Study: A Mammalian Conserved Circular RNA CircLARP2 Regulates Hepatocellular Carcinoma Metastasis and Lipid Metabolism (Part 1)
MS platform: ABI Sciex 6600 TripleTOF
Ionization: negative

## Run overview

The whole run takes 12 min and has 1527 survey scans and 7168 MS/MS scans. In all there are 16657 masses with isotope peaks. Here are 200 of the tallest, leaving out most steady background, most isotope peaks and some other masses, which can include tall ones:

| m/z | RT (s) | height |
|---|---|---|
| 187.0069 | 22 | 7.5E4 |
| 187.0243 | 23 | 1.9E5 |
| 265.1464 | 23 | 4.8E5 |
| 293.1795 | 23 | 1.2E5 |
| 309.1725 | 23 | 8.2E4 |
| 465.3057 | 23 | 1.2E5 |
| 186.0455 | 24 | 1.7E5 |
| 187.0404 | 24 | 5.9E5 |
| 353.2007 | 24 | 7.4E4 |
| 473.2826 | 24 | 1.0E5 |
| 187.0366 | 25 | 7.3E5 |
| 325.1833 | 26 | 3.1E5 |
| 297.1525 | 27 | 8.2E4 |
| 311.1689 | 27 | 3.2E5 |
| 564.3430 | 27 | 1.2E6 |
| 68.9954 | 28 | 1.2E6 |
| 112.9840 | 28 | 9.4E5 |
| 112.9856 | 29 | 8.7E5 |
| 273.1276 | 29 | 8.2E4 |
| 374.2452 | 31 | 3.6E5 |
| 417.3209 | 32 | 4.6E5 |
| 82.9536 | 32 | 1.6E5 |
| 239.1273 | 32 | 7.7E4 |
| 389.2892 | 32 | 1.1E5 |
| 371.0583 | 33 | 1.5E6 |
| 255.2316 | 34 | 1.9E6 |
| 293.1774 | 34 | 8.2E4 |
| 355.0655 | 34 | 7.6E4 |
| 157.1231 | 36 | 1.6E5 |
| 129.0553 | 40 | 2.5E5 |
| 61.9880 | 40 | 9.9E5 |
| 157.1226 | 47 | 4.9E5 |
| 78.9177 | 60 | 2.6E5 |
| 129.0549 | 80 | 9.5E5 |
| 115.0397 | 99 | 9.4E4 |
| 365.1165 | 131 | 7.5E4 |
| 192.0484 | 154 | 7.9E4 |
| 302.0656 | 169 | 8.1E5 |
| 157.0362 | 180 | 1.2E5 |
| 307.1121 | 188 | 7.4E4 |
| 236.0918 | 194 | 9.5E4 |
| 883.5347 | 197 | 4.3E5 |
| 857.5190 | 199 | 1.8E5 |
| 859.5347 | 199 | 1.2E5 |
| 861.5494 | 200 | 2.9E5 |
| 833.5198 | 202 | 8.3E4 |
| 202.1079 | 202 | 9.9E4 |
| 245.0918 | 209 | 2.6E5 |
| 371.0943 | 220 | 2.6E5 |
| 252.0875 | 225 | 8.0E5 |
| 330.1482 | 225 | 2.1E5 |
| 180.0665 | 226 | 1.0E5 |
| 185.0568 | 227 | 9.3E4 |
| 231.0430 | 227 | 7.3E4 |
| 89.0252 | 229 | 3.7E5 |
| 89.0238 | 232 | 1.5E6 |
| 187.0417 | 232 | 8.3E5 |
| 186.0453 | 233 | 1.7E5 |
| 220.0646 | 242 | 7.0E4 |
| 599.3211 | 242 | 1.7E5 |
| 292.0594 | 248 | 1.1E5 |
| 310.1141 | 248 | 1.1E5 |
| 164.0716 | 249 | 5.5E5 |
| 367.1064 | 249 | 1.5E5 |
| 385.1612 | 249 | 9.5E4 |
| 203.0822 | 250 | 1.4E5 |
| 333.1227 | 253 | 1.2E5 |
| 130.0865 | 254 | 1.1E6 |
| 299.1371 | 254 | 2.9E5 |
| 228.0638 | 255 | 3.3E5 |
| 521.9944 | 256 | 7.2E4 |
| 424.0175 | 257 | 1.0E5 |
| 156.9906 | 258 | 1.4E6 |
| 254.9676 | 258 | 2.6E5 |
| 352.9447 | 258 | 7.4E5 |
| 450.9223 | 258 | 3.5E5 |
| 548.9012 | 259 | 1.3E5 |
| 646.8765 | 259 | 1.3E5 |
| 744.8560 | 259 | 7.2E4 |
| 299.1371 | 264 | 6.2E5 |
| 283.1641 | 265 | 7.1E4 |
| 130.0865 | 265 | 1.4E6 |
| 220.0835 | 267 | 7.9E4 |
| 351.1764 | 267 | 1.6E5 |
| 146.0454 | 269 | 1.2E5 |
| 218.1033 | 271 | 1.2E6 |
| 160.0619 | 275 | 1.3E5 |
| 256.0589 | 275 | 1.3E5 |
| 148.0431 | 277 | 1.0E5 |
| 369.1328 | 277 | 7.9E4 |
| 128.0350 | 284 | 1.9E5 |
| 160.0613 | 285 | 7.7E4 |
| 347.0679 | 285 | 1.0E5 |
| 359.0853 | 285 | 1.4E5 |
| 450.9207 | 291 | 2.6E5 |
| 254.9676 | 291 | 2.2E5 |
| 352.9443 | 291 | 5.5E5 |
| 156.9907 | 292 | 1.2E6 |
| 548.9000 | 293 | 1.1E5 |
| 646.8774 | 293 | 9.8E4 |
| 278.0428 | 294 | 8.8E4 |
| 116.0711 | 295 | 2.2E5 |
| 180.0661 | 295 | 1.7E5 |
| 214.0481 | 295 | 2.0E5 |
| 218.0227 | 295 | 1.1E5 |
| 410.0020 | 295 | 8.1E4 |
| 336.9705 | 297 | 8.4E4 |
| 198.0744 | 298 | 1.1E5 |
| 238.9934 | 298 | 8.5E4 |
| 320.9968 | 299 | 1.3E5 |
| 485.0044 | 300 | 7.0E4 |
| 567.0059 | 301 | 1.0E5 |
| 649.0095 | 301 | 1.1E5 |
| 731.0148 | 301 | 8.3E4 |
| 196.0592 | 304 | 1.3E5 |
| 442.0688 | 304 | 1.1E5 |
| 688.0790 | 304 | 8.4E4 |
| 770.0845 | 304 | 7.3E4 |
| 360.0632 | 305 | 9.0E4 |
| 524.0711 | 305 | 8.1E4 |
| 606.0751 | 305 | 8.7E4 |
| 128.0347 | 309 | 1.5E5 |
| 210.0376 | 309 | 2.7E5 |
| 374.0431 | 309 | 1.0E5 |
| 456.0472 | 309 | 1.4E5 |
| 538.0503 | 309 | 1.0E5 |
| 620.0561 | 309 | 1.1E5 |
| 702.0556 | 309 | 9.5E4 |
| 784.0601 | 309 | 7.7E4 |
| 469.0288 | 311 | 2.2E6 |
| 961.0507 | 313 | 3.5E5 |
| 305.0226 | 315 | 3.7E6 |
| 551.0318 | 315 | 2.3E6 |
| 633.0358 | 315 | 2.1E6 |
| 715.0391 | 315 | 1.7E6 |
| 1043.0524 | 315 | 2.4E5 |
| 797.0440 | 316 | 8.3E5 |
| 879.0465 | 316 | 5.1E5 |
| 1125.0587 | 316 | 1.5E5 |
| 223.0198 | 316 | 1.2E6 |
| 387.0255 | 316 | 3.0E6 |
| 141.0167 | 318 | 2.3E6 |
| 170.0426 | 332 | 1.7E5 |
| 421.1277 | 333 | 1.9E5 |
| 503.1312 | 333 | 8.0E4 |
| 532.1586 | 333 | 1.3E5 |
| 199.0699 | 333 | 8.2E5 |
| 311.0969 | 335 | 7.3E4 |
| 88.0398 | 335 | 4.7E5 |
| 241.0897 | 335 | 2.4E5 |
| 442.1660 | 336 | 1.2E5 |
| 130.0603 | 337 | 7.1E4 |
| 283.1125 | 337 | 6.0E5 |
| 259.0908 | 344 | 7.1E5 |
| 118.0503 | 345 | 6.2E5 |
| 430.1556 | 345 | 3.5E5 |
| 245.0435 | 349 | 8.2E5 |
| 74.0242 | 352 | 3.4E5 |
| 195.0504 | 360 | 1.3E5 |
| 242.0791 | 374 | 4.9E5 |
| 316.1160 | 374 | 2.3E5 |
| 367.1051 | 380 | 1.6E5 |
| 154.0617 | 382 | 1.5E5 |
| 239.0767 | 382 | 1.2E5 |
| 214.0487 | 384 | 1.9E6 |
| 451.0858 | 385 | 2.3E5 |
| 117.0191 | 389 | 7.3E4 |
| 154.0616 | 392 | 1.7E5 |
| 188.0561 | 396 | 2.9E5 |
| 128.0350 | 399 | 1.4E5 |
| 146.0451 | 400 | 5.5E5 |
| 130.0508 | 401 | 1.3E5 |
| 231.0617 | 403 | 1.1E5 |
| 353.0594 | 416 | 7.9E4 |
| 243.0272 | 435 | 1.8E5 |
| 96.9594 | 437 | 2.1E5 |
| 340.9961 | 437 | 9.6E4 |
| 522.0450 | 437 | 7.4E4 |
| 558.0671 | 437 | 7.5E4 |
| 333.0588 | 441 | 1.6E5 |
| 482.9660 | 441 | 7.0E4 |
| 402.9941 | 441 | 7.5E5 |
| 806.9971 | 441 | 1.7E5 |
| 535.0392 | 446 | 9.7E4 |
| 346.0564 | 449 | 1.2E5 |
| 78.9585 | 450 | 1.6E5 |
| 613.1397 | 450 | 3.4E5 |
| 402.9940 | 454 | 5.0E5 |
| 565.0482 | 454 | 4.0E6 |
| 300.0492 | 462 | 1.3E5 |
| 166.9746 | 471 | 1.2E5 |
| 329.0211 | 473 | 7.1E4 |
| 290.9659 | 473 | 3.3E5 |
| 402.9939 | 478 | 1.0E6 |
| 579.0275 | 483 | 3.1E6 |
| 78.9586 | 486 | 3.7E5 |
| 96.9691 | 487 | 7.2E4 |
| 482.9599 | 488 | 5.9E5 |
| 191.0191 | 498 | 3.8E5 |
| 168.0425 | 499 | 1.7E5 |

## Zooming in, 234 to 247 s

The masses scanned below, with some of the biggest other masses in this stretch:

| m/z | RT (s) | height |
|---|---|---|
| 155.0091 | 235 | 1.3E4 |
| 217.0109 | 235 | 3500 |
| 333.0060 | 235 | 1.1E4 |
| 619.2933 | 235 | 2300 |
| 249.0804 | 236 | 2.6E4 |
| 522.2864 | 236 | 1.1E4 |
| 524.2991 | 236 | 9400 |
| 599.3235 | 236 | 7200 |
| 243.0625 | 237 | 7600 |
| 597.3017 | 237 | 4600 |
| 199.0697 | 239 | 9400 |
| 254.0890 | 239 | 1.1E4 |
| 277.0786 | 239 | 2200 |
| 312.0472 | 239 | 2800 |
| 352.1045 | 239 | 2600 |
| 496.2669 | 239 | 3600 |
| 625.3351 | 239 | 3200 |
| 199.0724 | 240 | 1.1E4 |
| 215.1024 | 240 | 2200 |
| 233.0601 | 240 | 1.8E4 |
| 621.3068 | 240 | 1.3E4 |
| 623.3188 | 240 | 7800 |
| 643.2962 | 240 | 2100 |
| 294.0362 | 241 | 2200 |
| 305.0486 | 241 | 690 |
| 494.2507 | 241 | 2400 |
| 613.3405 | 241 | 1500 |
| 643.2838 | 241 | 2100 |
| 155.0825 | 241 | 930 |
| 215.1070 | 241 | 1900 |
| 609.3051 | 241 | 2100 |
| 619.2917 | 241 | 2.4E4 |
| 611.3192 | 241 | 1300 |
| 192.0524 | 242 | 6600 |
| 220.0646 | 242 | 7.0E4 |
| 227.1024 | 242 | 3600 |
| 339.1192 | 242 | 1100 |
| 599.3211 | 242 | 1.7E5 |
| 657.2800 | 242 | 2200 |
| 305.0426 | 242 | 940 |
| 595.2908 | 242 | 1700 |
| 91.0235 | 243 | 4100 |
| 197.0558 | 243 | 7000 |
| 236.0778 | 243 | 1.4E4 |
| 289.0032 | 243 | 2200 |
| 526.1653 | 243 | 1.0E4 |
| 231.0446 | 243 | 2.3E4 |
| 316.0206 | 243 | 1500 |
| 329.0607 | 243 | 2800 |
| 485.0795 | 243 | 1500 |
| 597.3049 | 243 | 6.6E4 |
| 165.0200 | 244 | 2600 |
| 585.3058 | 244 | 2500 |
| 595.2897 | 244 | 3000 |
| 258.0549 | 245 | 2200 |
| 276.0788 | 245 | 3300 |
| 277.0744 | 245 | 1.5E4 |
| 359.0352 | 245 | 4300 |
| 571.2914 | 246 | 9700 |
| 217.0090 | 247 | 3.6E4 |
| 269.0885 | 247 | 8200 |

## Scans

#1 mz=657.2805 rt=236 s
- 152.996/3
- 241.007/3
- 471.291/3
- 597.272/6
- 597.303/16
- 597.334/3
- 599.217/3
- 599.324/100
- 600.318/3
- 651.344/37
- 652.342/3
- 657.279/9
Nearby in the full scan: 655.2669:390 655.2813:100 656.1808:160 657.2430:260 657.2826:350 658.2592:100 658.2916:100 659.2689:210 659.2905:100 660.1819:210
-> Ion formula probably C29H51ClO12P-. Another ion of the same compound would help confirm this. Much of the strong signal is not assigned to this ion.

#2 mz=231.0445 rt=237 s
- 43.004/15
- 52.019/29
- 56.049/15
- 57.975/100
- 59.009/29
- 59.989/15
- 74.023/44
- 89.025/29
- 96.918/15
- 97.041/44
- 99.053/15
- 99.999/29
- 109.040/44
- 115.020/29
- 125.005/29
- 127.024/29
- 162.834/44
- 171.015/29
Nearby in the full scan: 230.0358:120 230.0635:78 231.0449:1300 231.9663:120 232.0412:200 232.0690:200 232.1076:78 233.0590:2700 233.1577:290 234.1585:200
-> Ion formula C8H11N2O4S-; adduct and structure open. Class: Carboxylic acids and derivatives. A better scan would help confirm this.
Fragment ions:
- 52.019 C3H2N-
- 56.049 C3H6N-
- 57.975 CNS-
- 74.023 C2H4NO2-
- 89.025 C3H5O3-
- 97.041 C4H5N2O-
- 109.040 C5H5N2O-

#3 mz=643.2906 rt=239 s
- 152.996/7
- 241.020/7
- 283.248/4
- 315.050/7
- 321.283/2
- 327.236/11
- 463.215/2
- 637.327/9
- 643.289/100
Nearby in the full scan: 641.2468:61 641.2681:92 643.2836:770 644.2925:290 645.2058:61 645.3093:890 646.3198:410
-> Ion formula probably C31H48O12P-. A better scan would help confirm this.

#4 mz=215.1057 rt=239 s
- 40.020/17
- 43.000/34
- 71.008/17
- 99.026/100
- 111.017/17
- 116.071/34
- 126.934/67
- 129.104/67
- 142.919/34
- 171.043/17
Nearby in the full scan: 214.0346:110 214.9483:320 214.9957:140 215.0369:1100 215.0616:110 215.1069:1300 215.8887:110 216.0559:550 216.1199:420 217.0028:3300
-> Ion formula C9H15N2O4-; adduct and structure open. A better scan would help confirm this. Much of the strong signal is not assigned to this ion. The spectrum may be mixed.

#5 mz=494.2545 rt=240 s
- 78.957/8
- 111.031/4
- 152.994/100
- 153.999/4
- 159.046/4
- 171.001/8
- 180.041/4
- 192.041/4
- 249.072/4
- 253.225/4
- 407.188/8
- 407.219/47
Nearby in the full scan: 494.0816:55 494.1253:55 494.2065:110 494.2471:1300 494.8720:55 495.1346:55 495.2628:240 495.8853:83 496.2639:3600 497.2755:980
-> Probably LPS 16:1, C22H42NO9P, as [M-H]-.
Fragment ions:
- 152.994 C3H6O5P-
- 159.046 C10H7O2-
- 180.041 C5H11NO4P-
- 192.041 C6H11NO4P-
- 407.219 C19H36O7P- loss of C3H5NO2

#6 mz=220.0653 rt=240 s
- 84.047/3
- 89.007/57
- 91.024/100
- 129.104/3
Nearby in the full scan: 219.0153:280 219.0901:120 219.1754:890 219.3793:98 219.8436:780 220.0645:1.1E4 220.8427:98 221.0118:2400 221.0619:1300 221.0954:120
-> Likely formula C8H15NO4S ([M-H]-, ion C8H14NO4S-).
Fragment ions:
- 89.007 C3H5OS-
- 91.024 C3H7OS-
Structure candidates for C8H15NO4S [M-H]-, most likely first:
- N-Acetyl-S- (3-hydroxypropyl)-cysteine, CC(=O)NC(CSCCCO)C(=O)O, p=0.45
- N-Acetyl-S-(2-hydroxypropyl)-cysteine, CC(=O)NC(CSCC(C)O)C(=O)O, p=0.19
- none of these, p=0.36

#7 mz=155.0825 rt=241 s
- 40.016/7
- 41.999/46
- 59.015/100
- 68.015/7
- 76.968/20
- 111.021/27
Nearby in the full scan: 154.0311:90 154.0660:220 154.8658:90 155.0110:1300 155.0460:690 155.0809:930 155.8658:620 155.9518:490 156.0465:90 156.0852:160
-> Ion formula C7H11N2O2-; adduct and structure open.
Fragment ions:
- 41.999 CNO-
- 59.015 C2H3O2- loss of C5H8N2
- 68.015 C3H2NO- loss of C4H9NO
- 111.021 C4H3N2O2- loss of C3H8

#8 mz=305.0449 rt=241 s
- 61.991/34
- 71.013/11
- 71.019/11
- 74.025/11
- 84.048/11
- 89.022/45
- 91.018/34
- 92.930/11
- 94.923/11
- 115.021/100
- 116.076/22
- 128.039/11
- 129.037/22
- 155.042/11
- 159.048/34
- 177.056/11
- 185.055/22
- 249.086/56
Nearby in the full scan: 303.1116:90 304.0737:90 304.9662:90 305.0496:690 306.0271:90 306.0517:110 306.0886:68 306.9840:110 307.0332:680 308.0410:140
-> Fragments with one fitting formula: 74.025 C2H4NO2-, 71.013 C3H3O2-.

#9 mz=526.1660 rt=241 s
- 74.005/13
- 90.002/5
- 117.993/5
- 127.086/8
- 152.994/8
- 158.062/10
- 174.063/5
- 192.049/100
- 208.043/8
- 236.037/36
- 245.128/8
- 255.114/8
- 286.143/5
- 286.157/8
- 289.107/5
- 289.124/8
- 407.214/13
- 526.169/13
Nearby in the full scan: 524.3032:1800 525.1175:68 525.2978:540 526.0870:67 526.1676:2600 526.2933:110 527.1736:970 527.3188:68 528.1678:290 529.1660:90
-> Likely formula C26H29N3O7S ([M-H]-, ion C26H28N3O7S-).
Fragment ions:
- 90.002 C2H4NOS-
- 158.062 C10H8NO-
- 192.049 C10H10NOS-
- 208.043 C10H10NO2S-
- 236.037 C11H10NO3S-
- 245.128 C14H17N2O2-
- 255.114 C15H15N2O2-
- 526.169 precursor
Structure candidates for C26H29N3O7S [M-H]-, most likely first:
- CC1(C)SC(C(NC(=O)Cc2ccccc2)C(=O)O)N(C(=O)CNC(=O)Cc2ccccc2)C1C(=O)O, p=0.26
- none of these, p=0.74

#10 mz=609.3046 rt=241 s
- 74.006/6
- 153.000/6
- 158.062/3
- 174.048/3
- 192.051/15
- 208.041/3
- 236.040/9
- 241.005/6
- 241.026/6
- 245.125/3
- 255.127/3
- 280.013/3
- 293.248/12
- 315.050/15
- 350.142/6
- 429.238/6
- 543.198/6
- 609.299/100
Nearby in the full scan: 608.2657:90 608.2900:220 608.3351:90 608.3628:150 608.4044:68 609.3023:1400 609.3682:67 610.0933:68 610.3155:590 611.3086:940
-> Ion formula probably C28H50O12P-. A better scan would help confirm this.
Fragment ions:
- 241.026 C10H10O5P-
- 293.248 C19H33O2-
- 429.238 C22H38O6P-
- 609.299 precursor

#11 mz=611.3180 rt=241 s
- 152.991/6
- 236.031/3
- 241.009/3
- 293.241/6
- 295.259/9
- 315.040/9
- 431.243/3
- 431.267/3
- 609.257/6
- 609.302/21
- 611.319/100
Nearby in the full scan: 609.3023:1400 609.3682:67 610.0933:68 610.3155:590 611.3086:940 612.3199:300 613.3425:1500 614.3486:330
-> Ion formula probably C28H52O12P-. A better scan would help confirm this.

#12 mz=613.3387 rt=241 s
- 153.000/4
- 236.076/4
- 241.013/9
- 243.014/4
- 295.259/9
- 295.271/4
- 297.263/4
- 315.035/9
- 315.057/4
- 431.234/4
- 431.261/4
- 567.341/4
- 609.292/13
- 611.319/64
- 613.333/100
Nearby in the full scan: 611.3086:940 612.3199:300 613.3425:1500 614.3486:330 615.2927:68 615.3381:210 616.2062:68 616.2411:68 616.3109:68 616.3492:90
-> Ion C29H42FN10O4-; neutral C29H43FN10O4, RDBE 13; structure open.
Fragment ions:
- 295.259 C10H31N8O2-
- 613.333 precursor

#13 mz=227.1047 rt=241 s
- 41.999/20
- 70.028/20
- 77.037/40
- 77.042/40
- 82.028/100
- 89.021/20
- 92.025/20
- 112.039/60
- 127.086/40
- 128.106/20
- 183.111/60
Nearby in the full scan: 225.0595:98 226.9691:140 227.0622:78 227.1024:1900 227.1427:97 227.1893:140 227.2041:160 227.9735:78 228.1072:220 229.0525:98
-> Ion formula probably C10H15N2O4-.

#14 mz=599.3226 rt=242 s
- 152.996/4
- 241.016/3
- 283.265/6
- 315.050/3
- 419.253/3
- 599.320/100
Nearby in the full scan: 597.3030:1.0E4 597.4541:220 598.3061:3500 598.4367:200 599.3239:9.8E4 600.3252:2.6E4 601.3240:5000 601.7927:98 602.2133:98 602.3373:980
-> Comes out with scan 12, and together they fit one molecule, C27H39FN10O2, as [M+CH3COO]- there and [M+HCOO]- here. Going by this scan only: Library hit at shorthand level: LPI 18:0 | C27H53O12P | [M-H]-. Branching and the place of the chain on the backbone are not determined.
Fragment ions:
- 152.996 C3H6O5P-
- 283.265 C18H35O2-
- 419.253 C21H40O6P-
- 599.320 precursor

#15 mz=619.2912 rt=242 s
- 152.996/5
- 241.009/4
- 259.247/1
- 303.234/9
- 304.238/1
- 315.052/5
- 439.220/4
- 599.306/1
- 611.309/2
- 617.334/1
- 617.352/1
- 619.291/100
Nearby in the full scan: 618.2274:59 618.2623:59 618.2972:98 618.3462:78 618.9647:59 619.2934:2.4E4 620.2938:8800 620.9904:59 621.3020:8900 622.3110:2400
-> [M-H]- of LPI 20:4, C29H49O12P (rule-based lipid annotation). Double-bond position and branching are not determined.
Fragment ions:
- 152.996 C3H6O5P-
- 303.234 C20H31O2-
- 315.052 C16H11O7-
- 619.291 precursor

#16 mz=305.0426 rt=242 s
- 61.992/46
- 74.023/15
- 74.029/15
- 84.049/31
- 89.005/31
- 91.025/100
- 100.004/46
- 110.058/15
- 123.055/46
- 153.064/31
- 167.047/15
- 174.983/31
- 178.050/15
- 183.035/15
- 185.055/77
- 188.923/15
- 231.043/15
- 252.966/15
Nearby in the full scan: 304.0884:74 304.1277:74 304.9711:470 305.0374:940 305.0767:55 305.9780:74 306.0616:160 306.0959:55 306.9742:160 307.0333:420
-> Neutral losses: C2H2O3 to 231.043. Fragments with one fitting formula: 100.004 C3H2NO3-, 74.023 C2H4NO2-.

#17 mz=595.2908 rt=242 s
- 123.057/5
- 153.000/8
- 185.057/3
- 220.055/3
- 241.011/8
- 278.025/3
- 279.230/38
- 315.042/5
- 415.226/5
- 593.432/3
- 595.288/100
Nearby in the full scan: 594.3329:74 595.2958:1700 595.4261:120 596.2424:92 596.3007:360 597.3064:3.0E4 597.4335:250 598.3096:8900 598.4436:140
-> Fragments are those of a lysophosphatidylinositol. Mass fits LPI 18:2, C27H49O12P, as [M-H]-.
Fragment ions:
- 185.057 C5H14O5P-
- 241.011 C6H10O8P-
- 279.230 C18H31O2-
- 415.226 C21H36O6P-
- 595.288 precursor

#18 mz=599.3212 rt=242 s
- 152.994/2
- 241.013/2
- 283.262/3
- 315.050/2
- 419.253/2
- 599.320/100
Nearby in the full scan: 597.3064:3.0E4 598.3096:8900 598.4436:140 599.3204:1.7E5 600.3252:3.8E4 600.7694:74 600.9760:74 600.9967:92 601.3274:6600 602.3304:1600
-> Appears at about the same time as scan 12, and the two masses fit one molecule, C27H39FN10O2, as [M+CH3COO]- there and [M+HCOO]- here. Going by this scan only: Fragments are those of a lysophosphatidylinositol. Mass fits LPI 18:0, C27H53O12P, as [M-H]-.
Fragment ions:
- 152.994 C3H6O5P-
- 283.262 C18H35O2-
- 419.253 C21H40O6P-
- 599.320 precursor

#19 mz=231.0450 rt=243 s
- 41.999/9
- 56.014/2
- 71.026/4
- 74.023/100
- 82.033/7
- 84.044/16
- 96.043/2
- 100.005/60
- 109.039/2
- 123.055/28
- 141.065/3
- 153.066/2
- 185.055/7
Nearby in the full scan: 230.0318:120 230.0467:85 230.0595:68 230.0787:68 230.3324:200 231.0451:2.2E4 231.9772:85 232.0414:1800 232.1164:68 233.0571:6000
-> Likely formula C8H12N2O4S ([M-H]-, ion C8H11N2O4S-).
Fragment ions:
- 41.999 CNO-
- 74.023 C2H4NO2-
- 84.044 C4H6NO-
- 100.005 C3H2NO3-
- 123.055 C6H7N2O-
- 185.055 C7H9N2O4- loss of CH2S

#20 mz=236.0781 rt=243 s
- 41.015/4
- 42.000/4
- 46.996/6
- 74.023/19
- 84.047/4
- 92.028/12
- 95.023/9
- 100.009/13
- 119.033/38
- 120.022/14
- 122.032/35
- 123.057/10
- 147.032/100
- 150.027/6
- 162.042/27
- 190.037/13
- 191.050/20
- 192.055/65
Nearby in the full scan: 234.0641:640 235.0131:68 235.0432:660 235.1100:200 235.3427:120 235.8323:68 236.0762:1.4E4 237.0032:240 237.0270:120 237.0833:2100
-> Ion formula C9H10N5O3-; adduct and structure open.
Fragment ions:
- 42.000 CNO-
- 84.047 C4H6NO-
- 123.057 C6H7N2O-
- 162.042 C6H4N5O- loss of C3H6O2
- 190.037 C7H4N5O2- loss of C2H6O

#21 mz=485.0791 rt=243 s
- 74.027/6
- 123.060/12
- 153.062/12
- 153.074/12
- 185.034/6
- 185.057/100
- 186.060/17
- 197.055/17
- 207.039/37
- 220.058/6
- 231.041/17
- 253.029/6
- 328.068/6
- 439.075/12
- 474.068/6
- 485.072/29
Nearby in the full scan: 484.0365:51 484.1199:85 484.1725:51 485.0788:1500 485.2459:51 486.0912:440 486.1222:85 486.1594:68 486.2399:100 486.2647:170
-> Neutral losses: CH2O2 to 439.075. Tentative formulas, best first: C20H22ClN2O8S- 0.08.

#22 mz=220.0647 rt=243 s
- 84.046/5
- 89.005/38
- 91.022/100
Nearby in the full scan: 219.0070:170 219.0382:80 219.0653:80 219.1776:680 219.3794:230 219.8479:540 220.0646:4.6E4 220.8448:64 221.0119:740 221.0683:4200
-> Likely formula C8H15NO4S ([M-H]-, ion C8H14NO4S-).
Fragment ions:
- 84.046 C4H6NO-
- 89.005 C3H5OS-
- 91.022 C3H7OS-
Structure candidates for C8H15NO4S [M-H]-, most likely first:
- N-Acetyl-S- (3-hydroxypropyl)-cysteine, CC(=O)NC(CSCCCO)C(=O)O, p=0.45
- N-Acetyl-S-(2-hydroxypropyl)-cysteine, CC(=O)NC(CSCC(C)O)C(=O)O, p=0.19
- none of these, p=0.36

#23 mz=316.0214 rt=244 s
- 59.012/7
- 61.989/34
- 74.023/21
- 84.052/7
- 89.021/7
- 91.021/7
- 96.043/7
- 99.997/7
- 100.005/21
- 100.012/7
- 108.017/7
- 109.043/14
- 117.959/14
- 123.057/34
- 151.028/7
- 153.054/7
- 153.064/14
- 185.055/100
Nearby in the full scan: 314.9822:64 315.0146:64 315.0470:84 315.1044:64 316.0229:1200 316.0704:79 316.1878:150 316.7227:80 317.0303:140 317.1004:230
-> Fragments with one fitting formula: 100.005 C3H2NO3-, 74.023 C2H4NO2-.

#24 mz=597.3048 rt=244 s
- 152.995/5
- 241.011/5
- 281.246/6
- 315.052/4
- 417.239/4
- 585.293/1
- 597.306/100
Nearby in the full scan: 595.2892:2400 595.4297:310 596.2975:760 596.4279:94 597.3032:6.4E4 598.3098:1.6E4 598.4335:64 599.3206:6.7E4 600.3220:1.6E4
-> Lipid: LPI 18:1 (C27H51O12P, [M-H]-).
Fragment ions:
- 152.995 C3H6O5P-
- 241.011 C6H10O8P-
- 281.246 C18H33O2-
- 417.239 C21H38O6P-
- 597.306 precursor

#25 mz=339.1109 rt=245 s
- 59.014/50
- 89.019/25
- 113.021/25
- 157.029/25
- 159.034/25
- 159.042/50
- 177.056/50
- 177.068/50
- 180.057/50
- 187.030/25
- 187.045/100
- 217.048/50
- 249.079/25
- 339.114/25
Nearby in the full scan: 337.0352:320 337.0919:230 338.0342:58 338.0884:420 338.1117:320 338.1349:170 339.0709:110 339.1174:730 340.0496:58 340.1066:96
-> Neutral losses: C6H10O5 to 177.056. Fragments with one fitting formula: 59.014 C2H3O2-.

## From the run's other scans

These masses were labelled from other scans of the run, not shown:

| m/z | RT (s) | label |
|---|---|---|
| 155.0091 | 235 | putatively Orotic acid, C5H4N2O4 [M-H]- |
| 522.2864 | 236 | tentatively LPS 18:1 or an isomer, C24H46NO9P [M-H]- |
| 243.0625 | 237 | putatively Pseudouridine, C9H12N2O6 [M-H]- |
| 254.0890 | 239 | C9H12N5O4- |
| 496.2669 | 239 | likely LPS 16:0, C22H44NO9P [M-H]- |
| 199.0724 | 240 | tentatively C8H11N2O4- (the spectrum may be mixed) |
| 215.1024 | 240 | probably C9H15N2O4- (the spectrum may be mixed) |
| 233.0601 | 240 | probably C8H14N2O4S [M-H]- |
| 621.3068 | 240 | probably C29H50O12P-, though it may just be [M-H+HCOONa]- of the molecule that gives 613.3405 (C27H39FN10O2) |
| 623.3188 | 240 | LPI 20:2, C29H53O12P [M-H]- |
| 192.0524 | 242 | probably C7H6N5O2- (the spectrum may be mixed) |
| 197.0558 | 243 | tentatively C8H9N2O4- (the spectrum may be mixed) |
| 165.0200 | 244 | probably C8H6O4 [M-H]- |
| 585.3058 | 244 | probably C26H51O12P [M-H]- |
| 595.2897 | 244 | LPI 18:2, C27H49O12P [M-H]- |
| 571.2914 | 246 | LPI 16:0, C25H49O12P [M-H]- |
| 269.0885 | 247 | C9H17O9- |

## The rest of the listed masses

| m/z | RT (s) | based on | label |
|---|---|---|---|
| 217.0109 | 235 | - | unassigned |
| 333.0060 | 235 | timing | probably [2M+Na-2H]- of the molecule that gives 155.0091 (putatively Orotic acid) |
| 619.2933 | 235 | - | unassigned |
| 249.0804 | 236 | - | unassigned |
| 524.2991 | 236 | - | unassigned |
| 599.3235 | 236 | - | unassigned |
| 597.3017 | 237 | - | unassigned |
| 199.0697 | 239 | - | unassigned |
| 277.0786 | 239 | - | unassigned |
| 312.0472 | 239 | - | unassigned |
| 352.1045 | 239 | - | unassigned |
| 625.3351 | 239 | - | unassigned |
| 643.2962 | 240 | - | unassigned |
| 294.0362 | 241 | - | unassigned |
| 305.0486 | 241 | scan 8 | unassigned |
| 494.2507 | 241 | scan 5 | likely LPS 16:1, C22H42NO9P [M-H]- |
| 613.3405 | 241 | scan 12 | C29H42FN10O4- |
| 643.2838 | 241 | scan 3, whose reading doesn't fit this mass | unassigned |
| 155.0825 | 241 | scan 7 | C7H11N2O2- |
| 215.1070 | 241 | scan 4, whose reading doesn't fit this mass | unassigned |
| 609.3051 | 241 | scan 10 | tentatively C28H50O12P- |
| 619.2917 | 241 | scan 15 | LPI 20:4, C29H49O12P [M-H]- |
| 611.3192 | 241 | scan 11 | tentatively C28H52O12P- |
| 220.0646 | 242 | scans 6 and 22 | probably C8H15NO4S [M-H]- |
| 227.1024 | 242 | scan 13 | tentatively C10H15N2O4- |
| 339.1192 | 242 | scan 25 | unassigned |
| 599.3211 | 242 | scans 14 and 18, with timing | putatively LPI 18:0, C27H53O12P [M-H]-, though it may just be [M+HCOO]- of the molecule that gives 613.3405 (C27H39FN10O2) |
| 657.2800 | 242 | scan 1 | tentatively C29H51ClO12P- (the spectrum may be mixed) |
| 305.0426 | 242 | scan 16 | unassigned |
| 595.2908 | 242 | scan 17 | LPI 18:2, C27H49O12P [M-H]- |
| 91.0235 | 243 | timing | probably an in-source fragment of the molecule that gives 220.0646 (C8H15NO4S) |
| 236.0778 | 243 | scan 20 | C9H10N5O3- |
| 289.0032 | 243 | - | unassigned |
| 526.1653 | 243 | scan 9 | probably C26H29N3O7S [M-H]- |
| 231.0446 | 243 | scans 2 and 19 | probably C8H12N2O4S [M-H]- |
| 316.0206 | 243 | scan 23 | unassigned |
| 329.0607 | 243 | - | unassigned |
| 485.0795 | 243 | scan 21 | unassigned |
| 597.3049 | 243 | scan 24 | LPI 18:1, C27H51O12P [M-H]- |
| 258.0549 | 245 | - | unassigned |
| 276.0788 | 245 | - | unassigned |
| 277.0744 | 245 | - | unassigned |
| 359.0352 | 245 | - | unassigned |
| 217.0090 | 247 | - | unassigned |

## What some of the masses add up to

- At 235 s, 2 masses probably come from one molecule, putatively Orotic acid (C5H4N2O4): 155.0091 [M-H]- and 333.0060 [2M+Na-2H]-.
- At 242 s, 2 masses probably come from one molecule, C8H15NO4S: 220.0646 [M-H]- and 91.0235 fragment.